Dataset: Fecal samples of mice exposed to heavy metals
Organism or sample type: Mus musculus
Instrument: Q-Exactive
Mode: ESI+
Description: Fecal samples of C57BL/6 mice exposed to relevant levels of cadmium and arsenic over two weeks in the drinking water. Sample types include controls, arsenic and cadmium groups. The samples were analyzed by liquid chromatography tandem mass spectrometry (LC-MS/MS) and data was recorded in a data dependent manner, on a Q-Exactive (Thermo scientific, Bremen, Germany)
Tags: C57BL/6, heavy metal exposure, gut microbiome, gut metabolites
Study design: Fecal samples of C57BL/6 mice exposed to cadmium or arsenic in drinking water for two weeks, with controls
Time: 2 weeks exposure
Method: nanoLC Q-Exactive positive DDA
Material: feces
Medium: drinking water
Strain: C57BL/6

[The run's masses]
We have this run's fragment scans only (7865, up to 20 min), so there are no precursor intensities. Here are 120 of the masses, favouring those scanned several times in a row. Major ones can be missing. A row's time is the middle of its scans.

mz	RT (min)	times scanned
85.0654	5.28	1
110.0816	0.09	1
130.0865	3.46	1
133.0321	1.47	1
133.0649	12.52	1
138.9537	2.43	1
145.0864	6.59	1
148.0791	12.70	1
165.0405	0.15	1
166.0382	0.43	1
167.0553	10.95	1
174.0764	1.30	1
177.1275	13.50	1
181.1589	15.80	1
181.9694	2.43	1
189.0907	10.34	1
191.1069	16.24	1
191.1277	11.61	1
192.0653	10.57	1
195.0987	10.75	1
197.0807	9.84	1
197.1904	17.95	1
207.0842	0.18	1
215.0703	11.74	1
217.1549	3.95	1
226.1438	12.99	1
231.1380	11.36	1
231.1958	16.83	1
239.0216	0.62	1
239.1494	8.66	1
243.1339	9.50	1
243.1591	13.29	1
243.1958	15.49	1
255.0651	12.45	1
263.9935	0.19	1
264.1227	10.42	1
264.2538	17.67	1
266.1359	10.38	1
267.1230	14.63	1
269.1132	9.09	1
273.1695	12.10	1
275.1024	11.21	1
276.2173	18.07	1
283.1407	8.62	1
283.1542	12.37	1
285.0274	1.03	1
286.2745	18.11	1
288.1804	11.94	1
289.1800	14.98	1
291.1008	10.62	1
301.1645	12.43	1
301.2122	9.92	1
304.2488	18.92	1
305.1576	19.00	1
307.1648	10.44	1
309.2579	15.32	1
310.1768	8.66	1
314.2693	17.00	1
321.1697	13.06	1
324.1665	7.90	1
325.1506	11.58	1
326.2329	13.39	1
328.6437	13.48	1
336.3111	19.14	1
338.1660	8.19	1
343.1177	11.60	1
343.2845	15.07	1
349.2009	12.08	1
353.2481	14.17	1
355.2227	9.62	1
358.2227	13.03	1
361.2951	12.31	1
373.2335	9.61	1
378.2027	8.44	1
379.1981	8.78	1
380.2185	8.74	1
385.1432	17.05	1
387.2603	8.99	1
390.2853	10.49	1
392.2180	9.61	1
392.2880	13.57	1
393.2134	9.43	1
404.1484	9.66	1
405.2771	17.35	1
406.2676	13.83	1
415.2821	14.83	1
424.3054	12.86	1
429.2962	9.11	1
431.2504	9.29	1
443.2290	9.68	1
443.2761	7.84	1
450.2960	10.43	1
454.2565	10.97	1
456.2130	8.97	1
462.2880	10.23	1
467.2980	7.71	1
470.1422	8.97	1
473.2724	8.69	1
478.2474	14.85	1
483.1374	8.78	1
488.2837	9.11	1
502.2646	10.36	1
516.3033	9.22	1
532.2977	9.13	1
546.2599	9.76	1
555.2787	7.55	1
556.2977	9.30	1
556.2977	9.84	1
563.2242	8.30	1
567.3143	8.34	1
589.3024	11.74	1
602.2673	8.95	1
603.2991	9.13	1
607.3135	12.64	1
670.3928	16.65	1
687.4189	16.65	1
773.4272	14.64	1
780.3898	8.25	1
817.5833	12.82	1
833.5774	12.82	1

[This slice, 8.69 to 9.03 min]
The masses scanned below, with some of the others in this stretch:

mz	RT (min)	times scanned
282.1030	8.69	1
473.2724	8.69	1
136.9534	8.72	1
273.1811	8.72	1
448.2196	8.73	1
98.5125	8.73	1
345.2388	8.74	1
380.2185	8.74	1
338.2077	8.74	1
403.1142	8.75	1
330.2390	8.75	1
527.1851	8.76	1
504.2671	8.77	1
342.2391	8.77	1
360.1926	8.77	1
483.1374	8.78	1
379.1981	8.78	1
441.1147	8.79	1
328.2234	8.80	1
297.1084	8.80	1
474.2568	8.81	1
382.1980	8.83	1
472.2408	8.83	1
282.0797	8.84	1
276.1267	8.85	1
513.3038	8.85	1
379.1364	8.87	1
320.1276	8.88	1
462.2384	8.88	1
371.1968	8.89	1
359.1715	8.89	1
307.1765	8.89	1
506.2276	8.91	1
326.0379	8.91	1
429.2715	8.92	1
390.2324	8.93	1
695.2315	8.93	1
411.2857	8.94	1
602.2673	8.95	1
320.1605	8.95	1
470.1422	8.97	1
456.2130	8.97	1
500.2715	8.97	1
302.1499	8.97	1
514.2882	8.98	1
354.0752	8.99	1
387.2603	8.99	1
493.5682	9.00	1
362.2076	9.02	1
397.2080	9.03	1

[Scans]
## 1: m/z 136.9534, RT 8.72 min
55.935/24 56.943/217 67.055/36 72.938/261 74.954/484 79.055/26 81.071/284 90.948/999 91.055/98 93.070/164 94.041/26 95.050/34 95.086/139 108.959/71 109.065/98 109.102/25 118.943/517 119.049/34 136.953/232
Likely inorganic or metal-containing ion. (p = 0.80)

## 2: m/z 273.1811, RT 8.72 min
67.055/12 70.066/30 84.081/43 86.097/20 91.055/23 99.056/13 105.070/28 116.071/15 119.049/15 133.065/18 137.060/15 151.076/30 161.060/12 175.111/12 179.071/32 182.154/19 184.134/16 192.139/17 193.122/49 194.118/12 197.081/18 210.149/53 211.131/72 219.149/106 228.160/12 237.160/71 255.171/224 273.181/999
Ion C13H25N2O4+, likely [M+H]+ of C13H24N2O4; structure open. (p = 0.86).
Peak formulas, by exact mass:
  67.055: C5H7+
  70.066: C4H8N+
  84.081: C5H10N+
  86.097: C5H12N+
  91.055: C7H7+
  99.056: C4H7N2O+
  105.070: C8H9+
  116.071: C5H10NO2+
  119.049: C8H7O+
  133.065: C9H9O+
  137.060: C8H9O2+
  182.154: C11H20NO+ (loss of C2H5NO3)
  184.134: C10H18NO2+ (loss of C3H7NO2)
  192.139: C12H18NO+
  193.122: C12H17O2+
  194.118: C11H16NO2+
  210.149: C12H20NO2+ (loss of CH5NO2)
  219.149: C13H19N2O+ (loss of 3 H2O)
  228.160: C12H22NO3+ (loss of CH3NO)
  237.160: C13H21N2O2+ (loss of 2 H2O)
  255.171: C13H23N2O3+ (loss of H2O)
  273.181: C13H25N2O4+ precursor

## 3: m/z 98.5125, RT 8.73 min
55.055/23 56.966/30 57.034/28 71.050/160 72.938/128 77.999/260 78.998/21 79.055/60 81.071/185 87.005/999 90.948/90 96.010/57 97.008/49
Unknown.

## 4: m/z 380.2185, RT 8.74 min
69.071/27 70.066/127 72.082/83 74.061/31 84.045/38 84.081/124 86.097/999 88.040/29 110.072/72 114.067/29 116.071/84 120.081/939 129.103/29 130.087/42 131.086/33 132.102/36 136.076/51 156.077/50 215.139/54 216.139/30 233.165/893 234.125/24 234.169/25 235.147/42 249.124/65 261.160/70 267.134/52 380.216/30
Ion C19H30N3O5+, likely [M+H]+ of C19H29N3O5; structure open. (p = 0.97).
Peak formulas, by exact mass:
  70.066: C4H8N+
  72.082: C4H10N+
  84.081: C5H10N+
  86.097: C5H12N+
  110.072: C5H8N3+
  116.071: C5H10NO2+
  120.081: C8H10N+
  130.087: C6H12NO2+
  136.076: C8H10NO+
  156.077: C6H10N3O2+
  215.139: C10H19N2O3+
  233.165: C14H21N2O+
  249.124: C13H17N2O3+
  261.160: C15H21N2O2+
  267.134: C13H19N2O4+
  380.216: C19H30N3O5+ precursor
Possible structures for C19H29N3O5 [M+H]+ (probability):
  Ile-Phe-Thr, CCC(C)C(N)C(=O)NC(Cc1ccccc1)C(=O)NC(C(=O)O)C(C)O: 0.22
  Leu-Phe-Thr, CC(C)CC(N)C(=O)NC(Cc1ccccc1)C(=O)NC(C(=O)O)C(C)O: 0.19
  other: 0.59

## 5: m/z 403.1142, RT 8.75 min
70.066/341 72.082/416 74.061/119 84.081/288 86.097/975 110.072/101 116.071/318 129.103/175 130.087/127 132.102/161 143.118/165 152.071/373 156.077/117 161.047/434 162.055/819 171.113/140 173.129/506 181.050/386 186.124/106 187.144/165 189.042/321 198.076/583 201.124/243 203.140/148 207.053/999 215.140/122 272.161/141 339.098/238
Losses from the precursor: CH2O2 + H2O to 339.098. Tentative formulas, best first: C19H19N2O8+ 0.82. The first would be C19H18N2O8 as [M+H]+. Under C19H19N2O8+: fragments: 339.098 C18H15N2O5+, 198.076 C9H12NO4+, 181.050 C9H9O4+, 162.055 C9H8NO2+, 152.071 C8H10NO2+, 130.087 C6H12NO2+, 116.071 C5H10NO2+, 86.097 C5H12N+, 84.081 C5H10N+, 74.061 C3H8NO+, 72.082 C4H10N+, 70.066 C4H8N+.

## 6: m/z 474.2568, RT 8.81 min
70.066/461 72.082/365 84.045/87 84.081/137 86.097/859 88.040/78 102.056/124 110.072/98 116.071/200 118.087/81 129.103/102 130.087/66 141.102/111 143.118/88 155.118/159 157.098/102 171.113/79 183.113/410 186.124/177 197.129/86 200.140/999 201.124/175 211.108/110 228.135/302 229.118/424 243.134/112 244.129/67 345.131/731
Ion C20H36N5O8+, likely [M+H]+ of C20H35N5O8; structure open. This scan alone may not settle the call. (p = 0.90).
Peak formulas, by exact mass:
  70.066: C4H8N+
  72.082: C4H10N+
  84.045: C4H6NO+
  84.081: C5H10N+
  86.097: C5H12N+
  88.040: C3H6NO2+
  102.056: C4H8NO2+
  110.072: C5H8N3+
  116.071: C5H10NO2+
  118.087: C5H12NO2+
  129.103: C6H13N2O+
  130.087: C6H12NO2+
  141.102: C7H13N2O+
  143.118: C7H15N2O+
  155.118: C8H15N2O+
  157.098: C7H13N2O2+
  171.113: C8H15N2O2+
  183.113: C9H15N2O2+
  186.124: C8H16N3O2+
  197.129: C10H17N2O2+
  200.140: C9H18N3O2+
  201.124: C9H17N2O3+
  211.108: C10H15N2O3+
  228.135: C10H18N3O3+
  229.118: C10H17N2O4+
  243.134: C11H19N2O4+
  244.129: C10H18N3O4+
  345.131: C14H21N2O8+

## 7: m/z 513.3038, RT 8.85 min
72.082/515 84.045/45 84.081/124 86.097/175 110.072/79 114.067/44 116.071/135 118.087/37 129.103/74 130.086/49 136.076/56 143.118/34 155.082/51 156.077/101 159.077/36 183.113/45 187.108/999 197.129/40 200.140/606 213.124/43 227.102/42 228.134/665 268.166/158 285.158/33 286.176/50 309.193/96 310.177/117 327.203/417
Best ion formula, uncertain: C23H41N6O7+. (p = 0.59).
Peak formulas, by exact mass:
  72.082: C4H10N+
  84.045: C4H6NO+
  84.081: C5H10N+
  86.097: C5H12N+
  110.072: C5H8N3+
  114.067: C4H8N3O+
  116.071: C5H10NO2+
  129.103: C6H13N2O+
  130.086: C6H12NO2+
  136.076: C8H10NO+
  155.082: C7H11N2O2+
  156.077: C6H10N3O2+
  183.113: C9H15N2O2+
  187.108: C8H15N2O3+
  200.140: C9H18N3O2+
  213.124: C10H17N2O3+
  228.134: C10H18N3O3+
  268.166: C13H22N3O3+
  310.177: C15H24N3O4+
  327.203: C15H27N4O4+
Possible structures for C23H40N6O7 [M+H]+ (probability):
  CC(NC(=O)C1CCCN1C(=O)C(NC(=O)C(NC(=O)C(N)CCC(N)=O)C(C)C)C(C)C)C(=O)O (in silico): 0.11
  other: 0.89

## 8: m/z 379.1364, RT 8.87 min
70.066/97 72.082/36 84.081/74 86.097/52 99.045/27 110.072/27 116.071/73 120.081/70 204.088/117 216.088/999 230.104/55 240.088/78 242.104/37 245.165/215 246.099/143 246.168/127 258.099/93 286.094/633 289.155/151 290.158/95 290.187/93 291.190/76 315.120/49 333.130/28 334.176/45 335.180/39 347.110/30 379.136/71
Ion C15H19N6O6+, likely [M+H]+ of C15H18N6O6; structure open. This scan alone may not settle the call. (p = 0.85).
Peak formulas, by exact mass:
  70.066: C4H8N+
  84.081: C5H10N+
  86.097: C5H12N+
  116.071: C5H10NO2+
  120.081: C8H10N+
  245.165: C13H19N5+•
  286.094: C13H12N5O3+ (loss of C2H7NO3)
  289.155: C14H19N5O2+•
  315.120: C14H15N6O3+ (loss of CH2O2 + H2O)
  379.136: C15H19N6O6+ precursor
Possible structures for C15H18N6O6 [M+H]+ (probability):
  COC(=O)NC(C(=O)O)C(O)Cc1c(C)nc2n(C)c3nc[nH]c3c(=O)n12 (in silico): 0.18
  other: 0.82

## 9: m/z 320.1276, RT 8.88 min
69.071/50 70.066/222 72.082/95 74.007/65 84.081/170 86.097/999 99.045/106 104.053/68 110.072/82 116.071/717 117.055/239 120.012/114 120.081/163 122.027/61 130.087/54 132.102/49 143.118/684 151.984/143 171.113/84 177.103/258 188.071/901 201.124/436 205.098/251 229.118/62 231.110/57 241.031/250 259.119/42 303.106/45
Small ions: 120.081 C8H10N+, 117.055 C5H9O3+, 116.071 C5H10NO2+, 99.045 C5H7O2+, 86.097 C5H12N+, 84.081 C5H10N+, 72.082 C4H10N+, 70.066 C4H8N+, 69.071 C5H9+. Tentative formulas, best first: C12H22N3O5S+ 0.23.

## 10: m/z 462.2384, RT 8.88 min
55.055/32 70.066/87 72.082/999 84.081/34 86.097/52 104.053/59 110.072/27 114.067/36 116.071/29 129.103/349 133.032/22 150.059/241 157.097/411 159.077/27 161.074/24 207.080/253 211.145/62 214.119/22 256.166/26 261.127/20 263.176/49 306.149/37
Small ions: 86.097 C5H12N+, 72.082 C4H10N+, 70.066 C4H8N+.

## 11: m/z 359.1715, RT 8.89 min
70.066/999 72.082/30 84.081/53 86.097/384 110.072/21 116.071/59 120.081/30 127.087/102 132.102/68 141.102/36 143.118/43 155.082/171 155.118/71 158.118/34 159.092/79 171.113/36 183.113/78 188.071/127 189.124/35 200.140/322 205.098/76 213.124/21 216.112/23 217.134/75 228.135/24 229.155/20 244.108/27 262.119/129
Likely O=C(CNC(=O)C1CCCN1)NC(Cc1c[nH]c2ccccc12)C(=O)O or a close isomer (C18H22N4O4, [M+H]+). (p = 0.75).
Peak formulas, by exact mass:
  70.066: C4H8N+
  84.081: C5H10N+
  86.097: C5H12N+
  116.071: C5H10NO2+
  127.087: C6H11N2O+
  132.102: C6H14NO2+
  143.118: C7H15N2O+
  155.082: C7H11N2O2+
  155.118: C8H15N2O+
  159.092: C10H11N2+
  183.113: C9H15N2O2+
  188.071: C11H10NO2+
  200.140: C9H18N3O2+
  205.098: C11H13N2O2+
  217.134: C13H17N2O+
  262.119: C13H16N3O3+ (loss of C5H7NO)

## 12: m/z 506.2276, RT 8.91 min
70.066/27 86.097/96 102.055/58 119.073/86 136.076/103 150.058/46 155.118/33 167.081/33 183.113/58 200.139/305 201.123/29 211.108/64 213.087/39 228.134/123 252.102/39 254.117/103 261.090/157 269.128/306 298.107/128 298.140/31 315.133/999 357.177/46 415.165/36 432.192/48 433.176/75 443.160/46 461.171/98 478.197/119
Losses from the precursor: C2H4 to 478.197. Small ions: 102.055 C4H8NO2+, 86.097 C5H12N+.

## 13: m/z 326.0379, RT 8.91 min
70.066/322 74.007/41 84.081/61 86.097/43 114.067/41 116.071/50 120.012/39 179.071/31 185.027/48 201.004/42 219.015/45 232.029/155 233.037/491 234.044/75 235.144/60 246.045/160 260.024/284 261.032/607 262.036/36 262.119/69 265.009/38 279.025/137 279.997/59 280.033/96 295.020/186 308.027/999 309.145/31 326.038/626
Likely Urothion, CSc1c(C(O)CO)sc2nc3nc(N)[nH]c(=O)c3nc12 (C11H11N5O3S2, [M+H]+). (p = 0.76).
Peak formulas, by exact mass:
  70.066: C4H8N+
  74.007: C2H4NS+
  114.067: C4H8N3O+
  185.027: C8H9O3S+
  201.004: C8H9O2S2+
  232.029: C9H6N5OS+ (loss of C2H6O2S)
  233.037: C9H7N5OS+•
  234.044: C9H8N5OS+ (loss of C2H4O2S)
  246.045: C10H8N5OS+ (loss of CH4O2S)
  260.024: C10H6N5O2S+
  261.032: C10H7N5O2S+•
  279.025: C10H9N5OS2+•
  279.997: C9H6N5O2S2+ (loss of C2H6O)
  280.033: C10H10N5OS2+ (loss of CH2O2)
  295.020: C10H9N5O2S2+•
  308.027: C11H10N5O2S2+ (loss of H2O)
  326.038: C11H12N5O3S2+ precursor
Possible structures for C11H11N5O3S2 [M+H]+ (probability):
  Urothion, CSc1c(C(O)CO)sc2nc3nc(N)[nH]c(=O)c3nc12: 0.76
  other: 0.24

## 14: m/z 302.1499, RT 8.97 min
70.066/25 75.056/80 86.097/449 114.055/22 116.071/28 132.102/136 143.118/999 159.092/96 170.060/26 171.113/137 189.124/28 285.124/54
Best ion formula, uncertain: C16H20N3O3+. (p = 0.74).
Peak formulas, by exact mass:
  75.056: C2H7N2O+
  86.097: C5H12N+
  132.102: C6H14NO2+
  143.118: C7H15N2O+
  159.092: C10H11N2+
  171.113: C8H15N2O2+
  285.124: C16H17N2O3+ (loss of NH3)

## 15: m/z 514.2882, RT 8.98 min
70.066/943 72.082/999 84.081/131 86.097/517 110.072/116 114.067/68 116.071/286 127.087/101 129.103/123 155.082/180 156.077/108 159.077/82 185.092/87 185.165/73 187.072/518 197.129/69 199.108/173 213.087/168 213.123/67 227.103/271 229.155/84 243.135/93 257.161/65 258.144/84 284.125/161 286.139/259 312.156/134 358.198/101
Best ion formula, uncertain: C23H40N5O8+. This ion alone may not settle the call. (p = 0.66).
Peak formulas, by exact mass:
  70.066: C4H8N+
  72.082: C4H10N+
  84.081: C5H10N+
  86.097: C5H12N+
  110.072: C5H8N3+
  114.067: C4H8N3O+
  116.071: C5H10NO2+
  127.087: C6H11N2O+
  129.103: C6H13N2O+
  155.082: C7H11N2O2+
  156.077: C6H10N3O2+
  159.077: C6H11N2O3+
  185.092: C8H13N2O3+
  185.165: C10H21N2O+
  187.072: C7H11N2O4+
  197.129: C10H17N2O2+
  199.108: C9H15N2O3+
  213.087: C9H13N2O4+
  227.103: C10H15N2O4+
  229.155: C11H21N2O3+
  243.135: C11H19N2O4+
  257.161: C11H21N4O3+
  284.125: C12H18N3O5+
  286.139: C12H20N3O5+
  312.156: C14H22N3O5+
  358.198: C16H28N3O6+

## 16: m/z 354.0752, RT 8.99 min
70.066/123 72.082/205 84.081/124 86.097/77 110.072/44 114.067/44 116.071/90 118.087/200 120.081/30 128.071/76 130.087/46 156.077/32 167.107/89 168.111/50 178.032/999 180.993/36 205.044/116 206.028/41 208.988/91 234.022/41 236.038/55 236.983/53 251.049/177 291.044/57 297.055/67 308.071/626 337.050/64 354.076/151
Ion C14H16N3O6S+, likely [M+H]+ of C14H15N3O6S; structure open. (p = 0.95).
Peak formulas, by exact mass:
  70.066: C4H8N+
  72.082: C4H10N+
  84.081: C5H10N+
  110.072: C5H8N3+
  114.067: C4H8N3O+
  116.071: C5H10NO2+
  128.071: C6H10NO2+
  130.087: C6H12NO2+
  178.032: C9H8NOS+
  205.044: C10H9N2OS+
  206.028: C10H8NO2S+
  208.988: C4H5N2O6S+
  234.022: C11H8NO3S+
  236.038: C11H10NO3S+
  251.049: C11H11N2O3S+
  291.044: C13H11N2O4S+ (loss of CH5NO2)
  297.055: C12H13N2O5S+ (loss of C2H3NO)
  308.071: C13H14N3O4S+ (loss of CH2O2)
  337.050: C14H13N2O6S+ (loss of NH3)
  354.076: C14H16N3O6S+ precursor

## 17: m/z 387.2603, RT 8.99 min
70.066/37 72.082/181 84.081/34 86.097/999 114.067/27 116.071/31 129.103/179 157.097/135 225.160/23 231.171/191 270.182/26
Ion C18H35N4O5+, likely [M+H]+ of C18H34N4O5; structure open. (p = 1.00).
Peak formulas, by exact mass:
  72.082: C4H10N+
  86.097: C5H12N+
  129.103: C6H13N2O+
  157.097: C7H13N2O2+
  231.171: C11H23N2O3+

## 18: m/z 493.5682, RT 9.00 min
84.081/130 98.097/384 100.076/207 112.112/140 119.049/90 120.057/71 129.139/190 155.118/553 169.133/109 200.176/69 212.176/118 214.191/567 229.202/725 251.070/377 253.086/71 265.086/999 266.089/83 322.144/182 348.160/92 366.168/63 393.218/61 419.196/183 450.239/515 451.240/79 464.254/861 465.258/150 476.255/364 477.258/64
Small ions: 129.139 C7H17N2+, 112.112 C7H14N+, 98.097 C6H12N+, 84.081 C5H10N+.

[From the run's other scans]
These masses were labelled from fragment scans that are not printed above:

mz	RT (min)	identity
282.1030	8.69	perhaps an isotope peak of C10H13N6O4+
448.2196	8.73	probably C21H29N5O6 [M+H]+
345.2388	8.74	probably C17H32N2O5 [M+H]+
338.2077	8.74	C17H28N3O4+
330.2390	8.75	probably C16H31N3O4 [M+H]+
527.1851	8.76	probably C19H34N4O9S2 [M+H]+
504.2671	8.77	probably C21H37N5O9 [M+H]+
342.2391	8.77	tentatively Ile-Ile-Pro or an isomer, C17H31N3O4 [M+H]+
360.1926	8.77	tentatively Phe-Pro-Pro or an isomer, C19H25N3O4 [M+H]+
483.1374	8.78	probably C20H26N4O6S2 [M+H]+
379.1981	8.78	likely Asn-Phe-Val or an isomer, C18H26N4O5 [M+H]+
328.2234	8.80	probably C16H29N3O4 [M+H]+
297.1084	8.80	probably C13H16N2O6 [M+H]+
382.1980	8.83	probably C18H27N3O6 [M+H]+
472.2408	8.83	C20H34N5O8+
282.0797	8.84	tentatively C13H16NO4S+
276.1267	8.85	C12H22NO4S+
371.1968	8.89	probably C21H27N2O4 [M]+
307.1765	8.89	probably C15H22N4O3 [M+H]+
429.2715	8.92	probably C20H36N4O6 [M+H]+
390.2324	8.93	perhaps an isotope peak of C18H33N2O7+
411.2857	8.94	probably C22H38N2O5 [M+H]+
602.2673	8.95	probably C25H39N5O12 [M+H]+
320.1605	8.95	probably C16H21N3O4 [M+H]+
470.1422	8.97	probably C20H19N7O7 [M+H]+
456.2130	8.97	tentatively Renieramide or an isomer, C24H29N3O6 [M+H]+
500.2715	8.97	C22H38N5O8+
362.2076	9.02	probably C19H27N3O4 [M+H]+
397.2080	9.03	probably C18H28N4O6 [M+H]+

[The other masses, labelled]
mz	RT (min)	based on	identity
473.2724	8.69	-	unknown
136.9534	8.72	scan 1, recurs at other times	probably an inorganic or metal-containing ion (perhaps background, or a peak's tail)
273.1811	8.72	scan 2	probably C13H24N2O4 [M+H]+
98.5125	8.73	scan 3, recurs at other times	unknown (perhaps background, or a peak's tail)
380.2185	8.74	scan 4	probably C19H29N3O5 [M+H]+
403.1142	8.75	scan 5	unknown
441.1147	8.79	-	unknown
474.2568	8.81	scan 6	probably C20H35N5O8 [M+H]+
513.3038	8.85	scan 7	tentatively C23H41N6O7+
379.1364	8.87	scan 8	probably C15H18N6O6 [M+H]+
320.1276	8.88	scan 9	unknown
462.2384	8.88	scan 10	unknown
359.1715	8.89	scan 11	likely O=C(CNC(=O)C1CCCN1)NC(Cc1c[nH]c2ccccc12)C(=O)O or an isomer, C18H22N4O4 [M+H]+
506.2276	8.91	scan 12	unknown
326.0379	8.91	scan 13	likely Urothion, C11H11N5O3S2 [M+H]+
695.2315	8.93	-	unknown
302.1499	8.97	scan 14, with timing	probably [M+H-H2O]+ of the molecule that gives 320.1605 (C16H21N3O4)
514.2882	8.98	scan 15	tentatively C23H40N5O8+
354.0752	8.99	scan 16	probably C14H15N3O6S [M+H]+
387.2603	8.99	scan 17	probably C18H34N4O5 [M+H]+
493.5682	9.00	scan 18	unknown

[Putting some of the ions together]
- At 8.95 min, 2 masses probably come from one molecule, C16H21N3O4: 320.1605 [M+H]+ and 302.1499 [M+H-H2O]+.